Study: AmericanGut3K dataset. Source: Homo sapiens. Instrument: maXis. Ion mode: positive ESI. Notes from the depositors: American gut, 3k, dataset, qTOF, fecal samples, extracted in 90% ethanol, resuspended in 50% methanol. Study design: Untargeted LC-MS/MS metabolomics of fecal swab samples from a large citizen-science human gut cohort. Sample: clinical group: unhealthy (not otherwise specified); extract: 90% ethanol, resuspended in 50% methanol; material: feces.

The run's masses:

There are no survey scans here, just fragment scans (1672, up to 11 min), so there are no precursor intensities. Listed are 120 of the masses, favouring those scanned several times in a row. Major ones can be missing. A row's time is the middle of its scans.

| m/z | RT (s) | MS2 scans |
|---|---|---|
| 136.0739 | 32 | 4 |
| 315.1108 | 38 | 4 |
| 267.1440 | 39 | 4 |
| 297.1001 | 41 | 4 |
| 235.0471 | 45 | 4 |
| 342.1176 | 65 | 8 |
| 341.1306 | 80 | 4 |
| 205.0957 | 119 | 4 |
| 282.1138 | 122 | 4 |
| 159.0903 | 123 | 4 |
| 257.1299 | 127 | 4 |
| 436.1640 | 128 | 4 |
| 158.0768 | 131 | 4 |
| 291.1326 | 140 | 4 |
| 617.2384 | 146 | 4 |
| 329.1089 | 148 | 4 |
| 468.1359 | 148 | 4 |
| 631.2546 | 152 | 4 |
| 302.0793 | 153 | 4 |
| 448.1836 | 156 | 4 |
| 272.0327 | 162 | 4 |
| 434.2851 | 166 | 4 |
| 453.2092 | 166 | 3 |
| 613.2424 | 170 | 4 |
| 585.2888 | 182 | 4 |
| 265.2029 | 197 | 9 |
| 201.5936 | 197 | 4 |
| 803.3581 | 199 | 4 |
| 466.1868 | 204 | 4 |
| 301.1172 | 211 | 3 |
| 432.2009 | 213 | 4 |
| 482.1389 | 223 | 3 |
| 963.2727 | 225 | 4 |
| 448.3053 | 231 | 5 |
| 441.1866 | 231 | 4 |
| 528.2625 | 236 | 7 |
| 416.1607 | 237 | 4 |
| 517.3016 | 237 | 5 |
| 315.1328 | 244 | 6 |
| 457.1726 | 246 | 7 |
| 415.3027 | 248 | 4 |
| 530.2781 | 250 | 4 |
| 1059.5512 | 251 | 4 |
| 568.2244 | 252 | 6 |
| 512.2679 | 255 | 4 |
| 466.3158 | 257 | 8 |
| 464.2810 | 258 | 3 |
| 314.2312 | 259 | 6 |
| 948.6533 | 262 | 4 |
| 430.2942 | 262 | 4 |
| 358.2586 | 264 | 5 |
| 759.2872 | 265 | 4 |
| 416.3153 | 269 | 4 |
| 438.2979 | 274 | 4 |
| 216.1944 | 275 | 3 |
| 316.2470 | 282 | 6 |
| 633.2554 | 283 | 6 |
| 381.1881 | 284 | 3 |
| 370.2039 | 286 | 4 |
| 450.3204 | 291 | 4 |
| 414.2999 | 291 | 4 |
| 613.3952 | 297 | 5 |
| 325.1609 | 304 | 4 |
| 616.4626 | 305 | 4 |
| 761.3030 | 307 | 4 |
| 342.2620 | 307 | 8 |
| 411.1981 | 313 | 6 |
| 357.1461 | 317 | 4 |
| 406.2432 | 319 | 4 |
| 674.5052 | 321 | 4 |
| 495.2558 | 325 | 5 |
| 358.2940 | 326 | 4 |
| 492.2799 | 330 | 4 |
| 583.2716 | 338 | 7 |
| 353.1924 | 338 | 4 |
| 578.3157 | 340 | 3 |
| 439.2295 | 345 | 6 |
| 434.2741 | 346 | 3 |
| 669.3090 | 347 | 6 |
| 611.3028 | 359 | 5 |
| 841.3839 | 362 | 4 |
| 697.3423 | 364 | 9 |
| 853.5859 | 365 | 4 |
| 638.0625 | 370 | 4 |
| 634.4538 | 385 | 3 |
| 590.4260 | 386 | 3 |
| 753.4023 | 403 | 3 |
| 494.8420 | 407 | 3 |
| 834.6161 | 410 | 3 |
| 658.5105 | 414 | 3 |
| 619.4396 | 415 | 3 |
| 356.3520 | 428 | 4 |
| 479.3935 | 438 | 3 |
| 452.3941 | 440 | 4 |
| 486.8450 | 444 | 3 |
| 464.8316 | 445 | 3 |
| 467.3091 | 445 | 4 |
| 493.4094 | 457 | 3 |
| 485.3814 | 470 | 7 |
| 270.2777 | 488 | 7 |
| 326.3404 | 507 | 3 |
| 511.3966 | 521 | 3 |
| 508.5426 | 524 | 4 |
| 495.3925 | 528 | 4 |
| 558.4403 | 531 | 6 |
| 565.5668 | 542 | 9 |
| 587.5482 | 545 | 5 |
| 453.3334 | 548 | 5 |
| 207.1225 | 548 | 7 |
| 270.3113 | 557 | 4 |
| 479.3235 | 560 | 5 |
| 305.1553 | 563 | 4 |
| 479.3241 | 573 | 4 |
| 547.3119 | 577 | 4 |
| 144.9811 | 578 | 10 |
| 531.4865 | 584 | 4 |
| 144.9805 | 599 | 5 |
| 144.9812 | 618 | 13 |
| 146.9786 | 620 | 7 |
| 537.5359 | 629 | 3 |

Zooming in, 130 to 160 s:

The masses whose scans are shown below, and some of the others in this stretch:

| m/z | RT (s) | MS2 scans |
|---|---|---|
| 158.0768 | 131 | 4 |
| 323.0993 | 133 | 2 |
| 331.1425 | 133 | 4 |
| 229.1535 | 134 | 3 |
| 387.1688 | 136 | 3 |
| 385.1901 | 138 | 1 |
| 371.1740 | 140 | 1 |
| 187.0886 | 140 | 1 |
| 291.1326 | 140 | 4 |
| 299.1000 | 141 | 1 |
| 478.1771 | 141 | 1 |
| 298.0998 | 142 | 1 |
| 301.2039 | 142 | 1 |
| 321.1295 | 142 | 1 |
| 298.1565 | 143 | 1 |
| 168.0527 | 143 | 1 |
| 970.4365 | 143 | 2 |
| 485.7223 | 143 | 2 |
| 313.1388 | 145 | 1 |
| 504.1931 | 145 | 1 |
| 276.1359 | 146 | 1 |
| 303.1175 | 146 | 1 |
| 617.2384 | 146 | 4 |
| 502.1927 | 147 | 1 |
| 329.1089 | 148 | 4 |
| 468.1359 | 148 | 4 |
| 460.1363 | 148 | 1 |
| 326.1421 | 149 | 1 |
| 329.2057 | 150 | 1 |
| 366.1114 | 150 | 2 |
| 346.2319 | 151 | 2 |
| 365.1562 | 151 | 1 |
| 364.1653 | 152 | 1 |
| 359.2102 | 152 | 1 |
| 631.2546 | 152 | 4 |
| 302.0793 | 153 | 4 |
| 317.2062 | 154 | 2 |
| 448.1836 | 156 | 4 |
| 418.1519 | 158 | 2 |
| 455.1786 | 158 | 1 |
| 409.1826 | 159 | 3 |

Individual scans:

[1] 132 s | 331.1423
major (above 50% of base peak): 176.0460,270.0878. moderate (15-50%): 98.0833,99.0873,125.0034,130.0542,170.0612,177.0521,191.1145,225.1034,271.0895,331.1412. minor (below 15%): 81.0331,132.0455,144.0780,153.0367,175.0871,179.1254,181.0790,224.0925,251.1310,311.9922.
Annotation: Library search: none. No formula scored well.

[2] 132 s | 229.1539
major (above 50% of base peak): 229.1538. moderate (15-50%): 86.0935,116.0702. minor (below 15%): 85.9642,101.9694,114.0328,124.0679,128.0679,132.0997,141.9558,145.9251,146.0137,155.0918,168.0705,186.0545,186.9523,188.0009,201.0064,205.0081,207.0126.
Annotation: The ion is C11H21N2O3+. A better scan would help confirm this.

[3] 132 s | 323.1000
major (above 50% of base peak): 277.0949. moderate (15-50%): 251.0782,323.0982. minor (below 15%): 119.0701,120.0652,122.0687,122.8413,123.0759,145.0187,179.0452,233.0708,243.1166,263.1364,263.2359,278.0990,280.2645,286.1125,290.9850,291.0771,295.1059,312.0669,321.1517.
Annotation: Ion formula probably C11H20N2O7P+. Confidence 0.58.
Candidates for C11H19N2O7P [M+H]+, with the chance of each:
CC(C)(C)c1onc(OCP(=O)(O)O)c1CC(N)C(=O)O, p=0.38
something else, p=0.62
Peak formulas, by exact mass:
119.0701 C5H11O3+
120.0652 C4H10NO3+
123.0759 C3H11N2O3+
179.0452 C8H7N2O3+
251.0782 C8H16N2O5P+ loss of C3H4O2
277.0949 C10H18N2O5P+ loss of CH2O2
295.1059 C10H20N2O6P+ loss of CO
323.0982 precursor

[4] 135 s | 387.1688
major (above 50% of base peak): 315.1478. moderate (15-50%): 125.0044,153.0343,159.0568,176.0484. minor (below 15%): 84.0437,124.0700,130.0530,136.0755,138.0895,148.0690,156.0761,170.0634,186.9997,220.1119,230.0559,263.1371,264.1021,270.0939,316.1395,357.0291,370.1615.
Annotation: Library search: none. No formula scored well. Small ions: 156.0761 C6H10N3O2+, 84.0437 C4H6NO+.

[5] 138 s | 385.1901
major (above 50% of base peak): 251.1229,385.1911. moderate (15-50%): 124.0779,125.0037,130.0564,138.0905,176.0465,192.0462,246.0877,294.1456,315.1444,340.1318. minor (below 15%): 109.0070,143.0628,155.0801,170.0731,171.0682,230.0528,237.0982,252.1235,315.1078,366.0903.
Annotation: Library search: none. No formula scored well. Losses from the precursor: C2H7N to 340.1318.

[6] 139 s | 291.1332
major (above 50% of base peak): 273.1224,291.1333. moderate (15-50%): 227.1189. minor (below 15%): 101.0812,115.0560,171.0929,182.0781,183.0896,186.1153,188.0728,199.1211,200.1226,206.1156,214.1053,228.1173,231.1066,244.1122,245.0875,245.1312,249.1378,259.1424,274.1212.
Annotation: Likely formula C15H18N2O4 ([M+H]+, ion C15H19N2O4+). Confidence 0.83.
Peak formulas, by exact mass:
273.1224 C15H17N2O3+ loss of H2O
291.1333 precursor

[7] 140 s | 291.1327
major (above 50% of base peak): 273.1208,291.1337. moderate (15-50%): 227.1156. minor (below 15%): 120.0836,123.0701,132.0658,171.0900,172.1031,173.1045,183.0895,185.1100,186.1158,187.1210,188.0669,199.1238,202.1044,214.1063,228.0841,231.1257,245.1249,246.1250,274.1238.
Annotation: Ion formula probably C15H19N2O4+. A better scan would help confirm this.

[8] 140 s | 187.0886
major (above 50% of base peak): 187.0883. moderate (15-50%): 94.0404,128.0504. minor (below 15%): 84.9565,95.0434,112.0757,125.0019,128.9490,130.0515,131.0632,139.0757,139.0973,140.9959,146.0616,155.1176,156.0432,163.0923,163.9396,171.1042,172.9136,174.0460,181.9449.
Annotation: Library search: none. No formula scored well. Small ions: 139.0973 C6H11N4+, 112.0757 C6H10NO+.

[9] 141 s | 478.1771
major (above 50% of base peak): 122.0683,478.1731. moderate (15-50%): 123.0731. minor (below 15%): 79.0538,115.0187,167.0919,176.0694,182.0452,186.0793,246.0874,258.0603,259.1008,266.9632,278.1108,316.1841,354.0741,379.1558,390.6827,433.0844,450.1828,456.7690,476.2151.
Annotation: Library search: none. No formula scored well. Losses from the precursor: CO to 450.1828. Small ions: 79.0538 C6H7+.

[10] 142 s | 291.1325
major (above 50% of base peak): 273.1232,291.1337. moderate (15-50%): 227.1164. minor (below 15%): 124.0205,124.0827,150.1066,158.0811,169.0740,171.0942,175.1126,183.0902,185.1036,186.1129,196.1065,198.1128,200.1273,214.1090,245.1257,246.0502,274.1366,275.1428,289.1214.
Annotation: Ion formula probably C15H19N2O4+. Confidence 0.57.
Peak formulas, by exact mass:
158.0811 C7H12NO3+ loss of C8H7NO
183.0902 C12H11N2+ loss of C3H8O4
186.1129 C9H16NO3+ loss of C6H3NO
198.1128 C10H16NO3+ loss of C5H3NO
227.1164 C14H15N2O+ loss of CH2O2 + H2O
273.1232 C15H17N2O3+ loss of H2O
291.1337 precursor

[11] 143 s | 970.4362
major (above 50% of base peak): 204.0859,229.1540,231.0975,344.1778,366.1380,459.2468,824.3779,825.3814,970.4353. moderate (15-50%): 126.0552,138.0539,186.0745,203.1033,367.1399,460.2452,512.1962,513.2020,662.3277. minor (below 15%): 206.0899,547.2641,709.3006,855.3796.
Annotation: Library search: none. No formula scored well. Losses from the precursor: C6H10O4 to 824.3779. Small ions: 126.0552 C6H8NO2+.

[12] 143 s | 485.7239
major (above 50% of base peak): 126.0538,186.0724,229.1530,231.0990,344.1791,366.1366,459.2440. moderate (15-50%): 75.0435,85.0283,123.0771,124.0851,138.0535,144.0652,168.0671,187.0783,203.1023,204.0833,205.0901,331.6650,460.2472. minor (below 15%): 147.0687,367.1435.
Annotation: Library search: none. No formula scored well. Small ions: 144.0652 C6H10NO3+, 85.0283 C4H5O2+, 75.0435 C3H7O2+.

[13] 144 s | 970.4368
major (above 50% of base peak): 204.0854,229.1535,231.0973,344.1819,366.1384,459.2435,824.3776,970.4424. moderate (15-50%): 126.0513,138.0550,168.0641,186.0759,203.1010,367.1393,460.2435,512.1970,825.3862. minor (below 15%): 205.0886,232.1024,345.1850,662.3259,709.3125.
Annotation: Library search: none. No formula scored well. Losses from the precursor: C6H10O4 to 824.3776. Small ions: 138.0550 C7H8NO2+.

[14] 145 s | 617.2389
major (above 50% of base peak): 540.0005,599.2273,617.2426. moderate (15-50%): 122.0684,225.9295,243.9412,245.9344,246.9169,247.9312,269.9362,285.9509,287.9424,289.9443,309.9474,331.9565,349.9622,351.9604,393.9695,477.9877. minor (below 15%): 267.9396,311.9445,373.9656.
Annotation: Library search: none. No formula scored well. Losses from the precursor: H2O to 599.2273.

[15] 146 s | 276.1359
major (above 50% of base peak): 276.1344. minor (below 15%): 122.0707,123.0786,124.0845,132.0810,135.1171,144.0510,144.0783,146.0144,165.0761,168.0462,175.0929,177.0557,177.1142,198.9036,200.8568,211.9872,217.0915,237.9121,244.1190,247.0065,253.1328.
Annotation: Ion formula probably C14H18N3O3+. A better scan would help confirm this.

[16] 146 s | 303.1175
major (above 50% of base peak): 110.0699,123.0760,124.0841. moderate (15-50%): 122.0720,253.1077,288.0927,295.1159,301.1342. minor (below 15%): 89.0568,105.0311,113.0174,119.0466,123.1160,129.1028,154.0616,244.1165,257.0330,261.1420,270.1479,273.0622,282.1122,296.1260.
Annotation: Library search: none. No formula scored well. Small ions: 129.1028 C6H13N2O+, 123.1160 C9H15+.

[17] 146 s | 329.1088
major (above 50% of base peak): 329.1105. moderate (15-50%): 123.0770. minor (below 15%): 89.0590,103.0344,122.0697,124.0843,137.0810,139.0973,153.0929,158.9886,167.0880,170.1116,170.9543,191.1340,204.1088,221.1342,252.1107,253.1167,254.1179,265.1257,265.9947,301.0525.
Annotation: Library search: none. No formula scored well. Small ions: 139.0973 C6H11N4+, 89.0590 C4H9O2+.

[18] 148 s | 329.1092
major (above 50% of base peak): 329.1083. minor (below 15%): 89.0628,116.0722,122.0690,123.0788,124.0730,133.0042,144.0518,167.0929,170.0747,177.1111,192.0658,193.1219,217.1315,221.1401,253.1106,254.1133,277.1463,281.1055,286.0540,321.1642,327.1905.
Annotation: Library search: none. No formula scored well. Losses from the precursor: CH4S to 281.1055.

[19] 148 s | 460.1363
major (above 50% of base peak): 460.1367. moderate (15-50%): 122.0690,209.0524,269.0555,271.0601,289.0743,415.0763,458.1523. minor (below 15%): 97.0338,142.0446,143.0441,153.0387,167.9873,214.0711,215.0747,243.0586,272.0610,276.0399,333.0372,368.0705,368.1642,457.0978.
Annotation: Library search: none. No formula scored well. Losses from the precursor: C2H7N to 415.0763. Small ions: 143.0441 C5H7N2O3+.

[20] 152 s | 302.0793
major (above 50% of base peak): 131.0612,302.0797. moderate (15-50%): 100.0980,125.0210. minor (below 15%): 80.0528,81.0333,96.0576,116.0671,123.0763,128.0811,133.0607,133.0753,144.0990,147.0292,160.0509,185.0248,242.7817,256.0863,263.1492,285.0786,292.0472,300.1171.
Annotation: The ion is C11H16N3O5S+.

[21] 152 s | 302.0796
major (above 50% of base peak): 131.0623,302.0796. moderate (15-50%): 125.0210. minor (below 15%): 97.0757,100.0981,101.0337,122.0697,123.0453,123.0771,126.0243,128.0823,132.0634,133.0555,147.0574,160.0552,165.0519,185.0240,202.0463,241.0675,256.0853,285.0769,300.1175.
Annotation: The ion is C11H16N3O5S+.

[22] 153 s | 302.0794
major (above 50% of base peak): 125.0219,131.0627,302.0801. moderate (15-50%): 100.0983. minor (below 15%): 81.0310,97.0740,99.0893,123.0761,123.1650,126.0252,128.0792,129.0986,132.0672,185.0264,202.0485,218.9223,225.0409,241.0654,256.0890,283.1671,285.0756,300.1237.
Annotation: [M+H]+ of C11H15N3O5S, probably CNC(=C[N+](=O)[O-])NCCSCc1ccc(C(=O)O)o1. Confidence 0.75. Class: Furans.
Candidates for C11H15N3O5S [M+H]+, with the chance of each:
CNC(=C[N+](=O)[O-])NCCSCc1ccc(C(=O)O)o1, p=0.75
something else, p=0.25
Peak formulas, by exact mass:
123.0761 C3H11N2O3+ loss of C8H5NO2S
125.0219 C4H3N3O2+•
131.0627 C5H11N2S+ loss of C6H5NO5
185.0264 C8H9O3S+ (*CCSCc1ccc(C(=O)O)o1)
302.0801 precursor

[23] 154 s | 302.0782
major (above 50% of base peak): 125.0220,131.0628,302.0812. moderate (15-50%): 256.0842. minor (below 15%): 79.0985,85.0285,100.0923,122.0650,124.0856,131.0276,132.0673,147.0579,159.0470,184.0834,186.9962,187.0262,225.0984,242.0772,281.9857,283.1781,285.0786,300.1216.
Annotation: [M+H]+ of C11H15N3O5S, probably CNC(=C[N+](=O)[O-])NCCSCc1ccc(C(=O)O)o1. A better scan would help confirm this. Confidence 0.71.
Candidates for C11H15N3O5S [M+H]+, with the chance of each:
CNC(=C[N+](=O)[O-])NCCSCc1ccc(C(=O)O)o1, p=0.71
something else, p=0.29
Peak formulas, by exact mass:
131.0276 C4H7N2OS+ loss of C7H9NO4
131.0628 C5H11N2S+ loss of C6H5NO5
147.0579 C5H11N2OS+ loss of C6H5NO4
159.0470 C7H11O2S+ loss of C4H5N3O3
242.0772 C9H12N3O5+ loss of C2H4S
302.0812 precursor

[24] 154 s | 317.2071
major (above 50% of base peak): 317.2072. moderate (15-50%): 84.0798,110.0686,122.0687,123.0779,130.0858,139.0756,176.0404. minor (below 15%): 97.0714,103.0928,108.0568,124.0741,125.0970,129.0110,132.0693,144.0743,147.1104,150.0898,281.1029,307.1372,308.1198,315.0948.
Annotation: Ion formula probably C15H29N2O5+. A better scan would help confirm this.

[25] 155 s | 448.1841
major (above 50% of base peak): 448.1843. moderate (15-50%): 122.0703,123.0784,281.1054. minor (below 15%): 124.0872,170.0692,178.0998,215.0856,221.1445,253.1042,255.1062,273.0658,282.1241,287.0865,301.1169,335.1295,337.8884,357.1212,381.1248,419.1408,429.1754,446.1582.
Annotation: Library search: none. No formula scored well. Losses from the precursor: C3H9NO2 to 357.1212. Small ions: 122.0703 C6H8N3+.

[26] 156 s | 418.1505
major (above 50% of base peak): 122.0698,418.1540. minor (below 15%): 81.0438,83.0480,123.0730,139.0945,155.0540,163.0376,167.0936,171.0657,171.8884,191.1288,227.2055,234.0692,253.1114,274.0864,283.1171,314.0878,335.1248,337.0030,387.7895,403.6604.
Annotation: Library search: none. No formula scored well. Small ions: 81.0438 C4H5N2+.

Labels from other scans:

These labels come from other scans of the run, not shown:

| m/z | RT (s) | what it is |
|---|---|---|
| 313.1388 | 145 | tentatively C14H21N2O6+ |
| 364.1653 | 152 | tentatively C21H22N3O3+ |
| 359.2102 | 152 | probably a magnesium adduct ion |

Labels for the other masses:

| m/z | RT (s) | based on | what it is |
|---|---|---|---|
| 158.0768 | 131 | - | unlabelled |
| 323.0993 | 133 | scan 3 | tentatively C11H20N2O7P+ |
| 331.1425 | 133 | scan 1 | unlabelled |
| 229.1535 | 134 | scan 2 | probably C11H21N2O3+ |
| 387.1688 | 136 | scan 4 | unlabelled |
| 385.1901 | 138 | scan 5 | unlabelled |
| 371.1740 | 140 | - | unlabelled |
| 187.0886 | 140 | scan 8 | unlabelled |
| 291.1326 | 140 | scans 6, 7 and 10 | probably C15H18N2O4 [M+H]+ |
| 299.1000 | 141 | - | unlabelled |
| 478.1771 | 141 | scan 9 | unlabelled |
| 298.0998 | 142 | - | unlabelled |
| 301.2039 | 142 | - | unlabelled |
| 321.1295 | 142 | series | probably an ethoxylated polymer, one of a series 44.026 Da apart in neutral mass |
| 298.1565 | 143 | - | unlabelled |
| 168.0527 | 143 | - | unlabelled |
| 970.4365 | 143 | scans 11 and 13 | unlabelled |
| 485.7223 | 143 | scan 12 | unlabelled |
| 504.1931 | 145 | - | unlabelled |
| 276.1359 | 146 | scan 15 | tentatively C14H18N3O3+ |
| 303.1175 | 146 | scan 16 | unlabelled |
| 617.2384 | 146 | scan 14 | unlabelled |
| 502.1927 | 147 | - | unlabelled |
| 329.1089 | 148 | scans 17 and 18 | unlabelled |
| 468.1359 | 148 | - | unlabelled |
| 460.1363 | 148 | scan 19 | unlabelled |
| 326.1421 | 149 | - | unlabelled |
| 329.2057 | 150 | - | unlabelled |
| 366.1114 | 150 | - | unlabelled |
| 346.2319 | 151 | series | probably an ethoxylated polymer, one of a series 44.026 Da apart in neutral mass |
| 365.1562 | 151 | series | probably an ethoxylated polymer, one of a series 44.026 Da apart in neutral mass |
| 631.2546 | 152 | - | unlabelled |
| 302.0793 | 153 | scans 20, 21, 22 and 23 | likely CNC(=C[N+](=O)[O-])NCCSCc1ccc(C(=O)O)o1, C11H15N3O5S [M+H]+ |
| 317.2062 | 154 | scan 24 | tentatively C15H29N2O5+ |
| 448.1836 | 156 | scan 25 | unlabelled |
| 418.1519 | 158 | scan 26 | unlabelled |
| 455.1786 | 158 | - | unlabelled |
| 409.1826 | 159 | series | probably an ethoxylated polymer, one of a series 44.026 Da apart in neutral mass |